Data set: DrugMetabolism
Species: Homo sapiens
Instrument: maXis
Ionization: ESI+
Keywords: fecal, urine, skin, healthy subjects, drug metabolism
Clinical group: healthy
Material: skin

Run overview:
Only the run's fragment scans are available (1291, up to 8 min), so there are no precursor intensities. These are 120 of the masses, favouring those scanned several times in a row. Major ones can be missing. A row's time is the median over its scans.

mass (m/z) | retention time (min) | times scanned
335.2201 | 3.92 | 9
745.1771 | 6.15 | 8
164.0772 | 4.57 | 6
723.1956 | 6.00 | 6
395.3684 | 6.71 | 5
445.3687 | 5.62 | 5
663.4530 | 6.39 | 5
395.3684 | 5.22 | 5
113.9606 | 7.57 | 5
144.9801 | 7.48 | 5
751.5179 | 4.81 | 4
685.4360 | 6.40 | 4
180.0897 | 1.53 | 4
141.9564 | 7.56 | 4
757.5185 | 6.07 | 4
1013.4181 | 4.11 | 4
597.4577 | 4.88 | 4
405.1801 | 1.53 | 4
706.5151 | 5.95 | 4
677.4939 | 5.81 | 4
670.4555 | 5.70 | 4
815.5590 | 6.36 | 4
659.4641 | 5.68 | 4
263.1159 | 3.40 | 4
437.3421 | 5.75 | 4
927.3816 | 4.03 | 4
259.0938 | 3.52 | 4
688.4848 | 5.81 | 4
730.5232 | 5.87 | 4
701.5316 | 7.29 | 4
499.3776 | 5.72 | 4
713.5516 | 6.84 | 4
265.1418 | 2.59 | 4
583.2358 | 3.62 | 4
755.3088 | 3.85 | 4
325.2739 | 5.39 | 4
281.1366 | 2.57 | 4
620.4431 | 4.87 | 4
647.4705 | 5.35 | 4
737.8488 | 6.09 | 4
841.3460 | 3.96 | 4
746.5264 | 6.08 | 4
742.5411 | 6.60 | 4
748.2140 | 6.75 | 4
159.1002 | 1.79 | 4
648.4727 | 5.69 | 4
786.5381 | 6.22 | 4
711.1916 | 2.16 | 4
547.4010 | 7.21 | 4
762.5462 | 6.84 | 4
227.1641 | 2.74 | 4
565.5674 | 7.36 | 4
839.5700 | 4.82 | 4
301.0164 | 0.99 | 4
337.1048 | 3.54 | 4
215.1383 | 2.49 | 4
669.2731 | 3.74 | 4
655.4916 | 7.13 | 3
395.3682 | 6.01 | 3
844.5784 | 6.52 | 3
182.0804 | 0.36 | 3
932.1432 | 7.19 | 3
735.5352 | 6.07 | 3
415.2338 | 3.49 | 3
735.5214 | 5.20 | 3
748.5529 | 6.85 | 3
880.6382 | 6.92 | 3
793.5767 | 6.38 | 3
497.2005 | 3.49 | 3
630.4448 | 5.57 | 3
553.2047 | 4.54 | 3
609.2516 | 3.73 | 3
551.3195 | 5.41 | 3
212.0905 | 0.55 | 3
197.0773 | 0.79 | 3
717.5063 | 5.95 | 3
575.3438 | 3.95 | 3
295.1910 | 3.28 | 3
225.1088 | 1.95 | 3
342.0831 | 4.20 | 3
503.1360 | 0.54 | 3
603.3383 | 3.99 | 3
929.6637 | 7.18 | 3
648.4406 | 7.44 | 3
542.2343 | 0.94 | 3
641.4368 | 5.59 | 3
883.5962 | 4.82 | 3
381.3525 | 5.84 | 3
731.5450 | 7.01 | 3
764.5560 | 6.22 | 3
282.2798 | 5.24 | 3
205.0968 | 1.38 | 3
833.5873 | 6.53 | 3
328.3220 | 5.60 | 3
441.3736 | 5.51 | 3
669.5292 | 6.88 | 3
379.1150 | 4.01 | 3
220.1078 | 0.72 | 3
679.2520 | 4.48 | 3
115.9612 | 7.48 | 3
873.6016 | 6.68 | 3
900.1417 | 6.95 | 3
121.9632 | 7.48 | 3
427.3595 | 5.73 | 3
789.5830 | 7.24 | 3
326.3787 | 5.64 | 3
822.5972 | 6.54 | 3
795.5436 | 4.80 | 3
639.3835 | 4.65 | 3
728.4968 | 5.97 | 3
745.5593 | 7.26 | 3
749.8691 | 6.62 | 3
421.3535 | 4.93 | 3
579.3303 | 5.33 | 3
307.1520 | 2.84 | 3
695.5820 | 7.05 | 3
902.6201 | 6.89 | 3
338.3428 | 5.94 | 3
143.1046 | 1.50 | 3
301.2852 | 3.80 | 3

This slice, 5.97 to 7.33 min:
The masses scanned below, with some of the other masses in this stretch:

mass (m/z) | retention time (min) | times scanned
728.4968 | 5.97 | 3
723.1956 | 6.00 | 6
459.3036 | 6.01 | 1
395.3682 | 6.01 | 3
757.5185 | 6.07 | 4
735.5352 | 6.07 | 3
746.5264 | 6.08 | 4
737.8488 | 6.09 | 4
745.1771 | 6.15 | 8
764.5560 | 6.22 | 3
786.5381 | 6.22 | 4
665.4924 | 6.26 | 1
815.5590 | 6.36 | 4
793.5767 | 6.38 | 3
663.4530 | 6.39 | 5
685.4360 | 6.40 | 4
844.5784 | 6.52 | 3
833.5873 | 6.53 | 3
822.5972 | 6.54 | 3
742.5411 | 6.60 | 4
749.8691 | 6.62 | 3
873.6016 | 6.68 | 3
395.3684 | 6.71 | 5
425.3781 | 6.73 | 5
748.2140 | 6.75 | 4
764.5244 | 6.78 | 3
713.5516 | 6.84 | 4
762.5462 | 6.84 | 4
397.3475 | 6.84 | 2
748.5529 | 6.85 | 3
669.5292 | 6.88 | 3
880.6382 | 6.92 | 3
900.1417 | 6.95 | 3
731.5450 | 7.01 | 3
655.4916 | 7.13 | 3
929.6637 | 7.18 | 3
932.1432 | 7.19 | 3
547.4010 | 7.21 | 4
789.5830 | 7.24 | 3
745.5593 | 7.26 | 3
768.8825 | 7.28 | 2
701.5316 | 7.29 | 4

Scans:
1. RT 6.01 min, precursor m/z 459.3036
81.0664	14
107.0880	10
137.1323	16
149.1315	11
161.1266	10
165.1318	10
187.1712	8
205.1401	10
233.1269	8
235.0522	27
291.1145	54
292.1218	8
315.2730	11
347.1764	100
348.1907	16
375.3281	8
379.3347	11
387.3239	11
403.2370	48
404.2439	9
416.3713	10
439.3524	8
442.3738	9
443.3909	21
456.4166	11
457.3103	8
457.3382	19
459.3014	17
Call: Best ion formula, uncertain: C30H39N2O2+. A better scan would help confirm this. (p = 0.79).
Assigned peaks: 137.1323 C10H17+; 149.1315 C11H17+; 161.1266 C7H17N2O2+; 233.1269 C13H17N2O2+; 291.1145 C18H15N2O2+; 347.1764 C22H23N2O2+; 348.1907 C23H26NO2+; 403.2370 C26H31N2O2+ (C4H8 lost); 459.3014 precursor

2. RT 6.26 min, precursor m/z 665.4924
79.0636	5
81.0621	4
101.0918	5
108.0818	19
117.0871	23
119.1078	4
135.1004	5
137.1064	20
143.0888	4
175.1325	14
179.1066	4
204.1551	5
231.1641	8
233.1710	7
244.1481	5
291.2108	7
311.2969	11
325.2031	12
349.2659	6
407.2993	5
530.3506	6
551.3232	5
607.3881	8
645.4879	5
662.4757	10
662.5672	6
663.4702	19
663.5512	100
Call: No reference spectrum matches. No confident formula. Low-mass fragments fit 135.1004 C6H15O3+, 108.0818 C7H10N+.

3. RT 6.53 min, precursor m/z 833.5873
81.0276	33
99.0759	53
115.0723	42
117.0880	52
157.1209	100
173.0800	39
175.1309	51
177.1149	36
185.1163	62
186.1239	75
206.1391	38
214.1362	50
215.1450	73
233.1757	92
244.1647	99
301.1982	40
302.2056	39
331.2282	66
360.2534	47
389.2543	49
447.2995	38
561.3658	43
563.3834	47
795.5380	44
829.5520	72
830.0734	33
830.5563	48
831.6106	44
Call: Best ion formula, uncertain: C48H83NO8P+. The selected precursor is its M+1 isotope peak. (p = 0.52)

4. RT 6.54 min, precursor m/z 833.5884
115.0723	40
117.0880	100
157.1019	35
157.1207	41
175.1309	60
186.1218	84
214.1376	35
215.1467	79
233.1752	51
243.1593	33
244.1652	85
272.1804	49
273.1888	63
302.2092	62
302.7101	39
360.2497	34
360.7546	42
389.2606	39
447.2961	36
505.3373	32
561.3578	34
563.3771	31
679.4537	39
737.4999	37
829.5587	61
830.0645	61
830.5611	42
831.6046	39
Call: Best ion formula, uncertain: C48H83NO8P+. The selected precursor is its M+1 isotope peak.

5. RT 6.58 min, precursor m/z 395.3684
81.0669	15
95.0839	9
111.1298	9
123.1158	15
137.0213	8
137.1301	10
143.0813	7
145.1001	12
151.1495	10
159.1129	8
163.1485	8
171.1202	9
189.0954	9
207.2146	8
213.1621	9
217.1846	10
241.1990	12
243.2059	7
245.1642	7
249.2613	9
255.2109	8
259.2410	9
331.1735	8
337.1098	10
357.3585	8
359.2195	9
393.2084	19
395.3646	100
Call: Best ion formula, uncertain: C29H47+. A better scan would help confirm this.

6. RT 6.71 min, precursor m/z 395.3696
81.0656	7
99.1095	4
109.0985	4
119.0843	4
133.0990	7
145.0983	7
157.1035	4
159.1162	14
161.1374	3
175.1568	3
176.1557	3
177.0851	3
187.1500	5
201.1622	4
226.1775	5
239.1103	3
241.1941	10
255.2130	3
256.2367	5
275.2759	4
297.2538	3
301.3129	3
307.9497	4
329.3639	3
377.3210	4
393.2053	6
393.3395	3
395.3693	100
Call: Best ion formula, uncertain: C29H47+. A better scan would help confirm this.

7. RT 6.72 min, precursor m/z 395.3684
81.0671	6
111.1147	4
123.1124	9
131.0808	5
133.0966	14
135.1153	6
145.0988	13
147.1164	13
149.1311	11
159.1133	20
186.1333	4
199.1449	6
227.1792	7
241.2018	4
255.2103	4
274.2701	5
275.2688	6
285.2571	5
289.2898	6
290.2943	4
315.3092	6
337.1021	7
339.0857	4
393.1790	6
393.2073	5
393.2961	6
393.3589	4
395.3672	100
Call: Best ion formula, uncertain: C29H47+.

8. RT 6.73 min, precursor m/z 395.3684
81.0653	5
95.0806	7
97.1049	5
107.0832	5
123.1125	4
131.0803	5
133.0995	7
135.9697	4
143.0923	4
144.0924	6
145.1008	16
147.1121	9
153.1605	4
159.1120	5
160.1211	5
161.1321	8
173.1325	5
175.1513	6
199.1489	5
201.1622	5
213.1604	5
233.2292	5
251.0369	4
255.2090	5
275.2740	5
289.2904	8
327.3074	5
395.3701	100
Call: Best ion formula, uncertain: C29H47+. A better scan would help confirm this.

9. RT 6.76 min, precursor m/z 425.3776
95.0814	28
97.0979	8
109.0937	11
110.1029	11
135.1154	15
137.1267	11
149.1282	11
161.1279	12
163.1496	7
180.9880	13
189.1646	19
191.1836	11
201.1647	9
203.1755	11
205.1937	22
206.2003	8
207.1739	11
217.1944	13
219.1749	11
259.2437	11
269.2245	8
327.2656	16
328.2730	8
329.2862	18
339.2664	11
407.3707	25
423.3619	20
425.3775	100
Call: Composition C30H49O+; not identified further.

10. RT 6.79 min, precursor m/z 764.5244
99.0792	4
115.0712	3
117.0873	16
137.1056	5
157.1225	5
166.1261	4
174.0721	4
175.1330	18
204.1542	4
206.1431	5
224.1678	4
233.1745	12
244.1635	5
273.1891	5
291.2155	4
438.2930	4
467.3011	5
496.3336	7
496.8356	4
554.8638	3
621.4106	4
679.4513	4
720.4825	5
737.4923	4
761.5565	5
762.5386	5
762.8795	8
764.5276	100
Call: Best ion formula, uncertain: C43H75NO8P+. A better scan would help confirm this. (p = 0.58).
Assigned peaks: 99.0792 C6H11O+; 157.1225 C9H17O2+; 175.1330 C9H19O3+; 233.1745 C12H25O4+; 291.2155 C15H31O5+; 438.2930 C21H45NO6P+; 496.3336 C24H51NO7P+; 679.4513 C42H64O5P+; 764.5276 precursor

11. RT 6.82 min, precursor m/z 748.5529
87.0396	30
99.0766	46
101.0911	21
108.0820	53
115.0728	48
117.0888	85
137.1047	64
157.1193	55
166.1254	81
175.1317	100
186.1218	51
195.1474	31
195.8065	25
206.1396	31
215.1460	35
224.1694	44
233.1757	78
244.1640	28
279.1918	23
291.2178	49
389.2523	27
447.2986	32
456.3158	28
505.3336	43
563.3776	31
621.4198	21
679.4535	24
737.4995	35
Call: Best ion formula, uncertain: C40H78NO11+. This spectrum alone may not be enough to confirm it.

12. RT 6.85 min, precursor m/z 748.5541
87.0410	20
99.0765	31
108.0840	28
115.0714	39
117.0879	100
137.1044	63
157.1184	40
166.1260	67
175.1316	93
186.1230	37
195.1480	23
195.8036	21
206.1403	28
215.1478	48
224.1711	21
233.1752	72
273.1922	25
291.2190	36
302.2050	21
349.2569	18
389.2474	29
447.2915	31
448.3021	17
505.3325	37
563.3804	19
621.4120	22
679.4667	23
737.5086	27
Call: Best ion formula, uncertain: C40H78NO11+. This spectrum alone may not be enough to confirm it. Some main peaks are unassigned, so the spectrum may be mixed.

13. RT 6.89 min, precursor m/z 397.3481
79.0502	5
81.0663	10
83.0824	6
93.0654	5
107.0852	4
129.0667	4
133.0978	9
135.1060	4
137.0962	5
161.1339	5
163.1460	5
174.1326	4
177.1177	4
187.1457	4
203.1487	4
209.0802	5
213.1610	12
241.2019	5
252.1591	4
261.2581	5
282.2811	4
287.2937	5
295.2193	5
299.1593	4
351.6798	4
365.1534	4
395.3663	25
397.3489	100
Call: Best ion formula, uncertain: C28H45O+. A better scan would help confirm this.

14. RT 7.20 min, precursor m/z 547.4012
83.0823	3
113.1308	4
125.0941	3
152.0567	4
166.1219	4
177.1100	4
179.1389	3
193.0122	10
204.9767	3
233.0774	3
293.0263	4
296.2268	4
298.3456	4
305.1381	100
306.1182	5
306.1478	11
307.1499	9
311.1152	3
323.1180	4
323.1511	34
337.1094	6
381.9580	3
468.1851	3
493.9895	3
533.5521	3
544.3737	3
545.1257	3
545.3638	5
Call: [M+H]+ of C33H54O6; a weak lead is Tris(2-ethylhexyl)trimellitate, CCCCC(CC)COC(=O)c1ccc(C(=O)OCC(CC)CCCC)c(C(=O)OCC(CC)CCCC)c1 or something close to it. A better scan would help confirm this. (p = 0.54).
Assigned peaks: 113.1308 C8H17+; 193.0122 C9H5O5+; 305.1381 C17H21O5+; 307.1499 C17H23O5+
Candidates for C33H54O6 [M+H]+, with the chance of each: Tris(2-ethylhexyl)trimellitate, CCCCC(CC)COC(=O)c1ccc(C(=O)OCC(CC)CCCC)c(C(=O)OCC(CC)CCCC)c1 0.35; trioctyl benzene-1,2,4-tricarboxylate, CCCCCCCCOC(=O)c1ccc(C(=O)OCCCCCCCC)c(C(=O)OCCCCCCCC)c1 0.16; tris(2-methylheptyl) benzene-1,2,4-tricarboxylate, CCCCCC(C)COC(=O)c1ccc(C(=O)OCC(C)CCCCC)c(C(=O)OCC(C)CCCCC)c1 0.09; CCCCCC(C)COC(=O)c1ccc(C(=O)OCCC(C)CCCC)c(C(=O)OCCCCC(C)CC)c1 0.03; other 0.37

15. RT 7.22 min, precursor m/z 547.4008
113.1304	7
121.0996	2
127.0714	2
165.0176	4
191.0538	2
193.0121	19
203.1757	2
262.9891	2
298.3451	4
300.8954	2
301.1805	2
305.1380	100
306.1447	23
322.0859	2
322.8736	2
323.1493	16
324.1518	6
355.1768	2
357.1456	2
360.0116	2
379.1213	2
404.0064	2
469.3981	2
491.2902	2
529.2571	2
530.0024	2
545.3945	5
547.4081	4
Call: Ion C33H55O6+, likely [M+H]+ of C33H54O6; structure open. (p = 0.95).
Assigned peaks: 113.1304 C8H17+; 165.0176 C8H5O4+; 193.0121 C9H5O5+; 305.1380 C17H21O5+; 323.1493 C17H23O6+
Candidates for C33H54O6 [M+H]+, with the chance of each: Tris(2-ethylhexyl)trimellitate, CCCCC(CC)COC(=O)c1ccc(C(=O)OCC(CC)CCCC)c(C(=O)OCC(CC)CCCC)c1 0.27; trioctyl benzene-1,2,4-tricarboxylate, CCCCCCCCOC(=O)c1ccc(C(=O)OCCCCCCCC)c(C(=O)OCCCCCCCC)c1 0.19; tris(6-methylheptyl) benzene-1,2,4-tricarboxylate, CC(C)CCCCCOC(=O)c1ccc(C(=O)OCCCCCC(C)C)c(C(=O)OCCCCCC(C)C)c1 0.05; trioctan-2-yl benzene-1,2,4-tricarboxylate, CCCCCCC(C)OC(=O)c1ccc(C(=O)OC(C)CCCCCC)c(C(=O)OC(C)CCCCCC)c1 0.04; other 0.45

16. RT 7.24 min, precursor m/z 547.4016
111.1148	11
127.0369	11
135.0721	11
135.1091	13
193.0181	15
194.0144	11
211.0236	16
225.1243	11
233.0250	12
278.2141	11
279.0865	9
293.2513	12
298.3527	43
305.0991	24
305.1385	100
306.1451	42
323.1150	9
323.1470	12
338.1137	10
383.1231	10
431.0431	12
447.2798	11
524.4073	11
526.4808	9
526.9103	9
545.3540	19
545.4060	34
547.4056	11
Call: Best ion formula, uncertain: C33H55O6+.

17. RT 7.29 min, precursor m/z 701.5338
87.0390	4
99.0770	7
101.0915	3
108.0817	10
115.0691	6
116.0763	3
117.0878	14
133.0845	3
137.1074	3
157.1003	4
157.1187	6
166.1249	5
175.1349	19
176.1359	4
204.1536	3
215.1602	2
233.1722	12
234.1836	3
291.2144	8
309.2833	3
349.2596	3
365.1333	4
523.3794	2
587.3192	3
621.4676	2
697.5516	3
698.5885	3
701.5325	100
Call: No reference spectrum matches. No confident formula. Low-mass fragments fit 137.1074 C8H13N2+, 108.0817 C7H10N+.

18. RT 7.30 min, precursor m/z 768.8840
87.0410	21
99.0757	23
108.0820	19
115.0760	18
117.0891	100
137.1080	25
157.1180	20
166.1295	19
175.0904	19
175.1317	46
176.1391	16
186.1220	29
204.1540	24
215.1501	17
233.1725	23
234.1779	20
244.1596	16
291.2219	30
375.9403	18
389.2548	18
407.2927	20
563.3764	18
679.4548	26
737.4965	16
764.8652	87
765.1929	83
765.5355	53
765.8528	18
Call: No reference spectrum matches. No confident formula. Low-mass fragments fit 137.1080 C8H13N2+, 108.0820 C7H10N+.

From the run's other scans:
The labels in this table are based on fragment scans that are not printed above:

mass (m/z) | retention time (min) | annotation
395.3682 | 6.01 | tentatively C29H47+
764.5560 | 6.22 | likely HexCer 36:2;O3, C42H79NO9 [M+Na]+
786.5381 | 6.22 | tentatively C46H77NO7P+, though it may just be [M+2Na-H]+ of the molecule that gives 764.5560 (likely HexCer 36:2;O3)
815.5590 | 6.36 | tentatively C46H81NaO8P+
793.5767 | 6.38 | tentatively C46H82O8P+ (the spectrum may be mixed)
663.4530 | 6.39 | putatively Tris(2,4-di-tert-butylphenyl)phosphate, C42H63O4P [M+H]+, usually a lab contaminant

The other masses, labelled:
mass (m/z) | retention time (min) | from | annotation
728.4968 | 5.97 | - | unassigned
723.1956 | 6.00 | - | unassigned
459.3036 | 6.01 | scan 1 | tentatively C30H39N2O2+
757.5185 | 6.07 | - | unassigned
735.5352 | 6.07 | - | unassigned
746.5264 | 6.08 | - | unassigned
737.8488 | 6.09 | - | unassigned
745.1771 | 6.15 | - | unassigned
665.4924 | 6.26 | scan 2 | unassigned
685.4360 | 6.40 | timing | probably [M+Na]+ of the molecule that gives 663.4530 (putatively Tris(2,4-di-tert-butylphenyl)phosphate), usually a lab contaminant
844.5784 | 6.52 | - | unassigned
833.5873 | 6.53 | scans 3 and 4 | perhaps an isotope peak of C48H83NO8P+
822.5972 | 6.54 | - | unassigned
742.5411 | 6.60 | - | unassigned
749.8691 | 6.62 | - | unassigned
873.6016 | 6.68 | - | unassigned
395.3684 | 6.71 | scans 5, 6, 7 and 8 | tentatively C29H47+
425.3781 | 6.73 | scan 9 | probably C30H49O+
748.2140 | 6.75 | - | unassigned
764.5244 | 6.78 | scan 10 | tentatively C43H75NO8P+
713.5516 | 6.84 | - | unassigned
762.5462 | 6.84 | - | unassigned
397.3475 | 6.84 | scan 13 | tentatively C28H45O+
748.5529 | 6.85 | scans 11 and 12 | tentatively C40H78NO11+
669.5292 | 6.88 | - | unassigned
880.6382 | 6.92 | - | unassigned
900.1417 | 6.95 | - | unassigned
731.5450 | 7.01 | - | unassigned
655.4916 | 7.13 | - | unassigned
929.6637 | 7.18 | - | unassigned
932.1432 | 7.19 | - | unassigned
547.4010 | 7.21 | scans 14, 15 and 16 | tentatively Tris(2-ethylhexyl)trimellitate or an isomer, C33H54O6 [M+H]+, usually a lab contaminant
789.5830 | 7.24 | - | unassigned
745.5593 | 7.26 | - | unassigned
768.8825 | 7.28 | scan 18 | unassigned
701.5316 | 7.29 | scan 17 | unassigned

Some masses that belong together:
- At 6.39 min, 2 masses probably come from one molecule, putatively Tris(2,4-di-tert-butylphenyl)phosphate (C42H63O4P), usually a lab contaminant: 663.4530 [M+H]+ and 685.4360 [M+Na]+.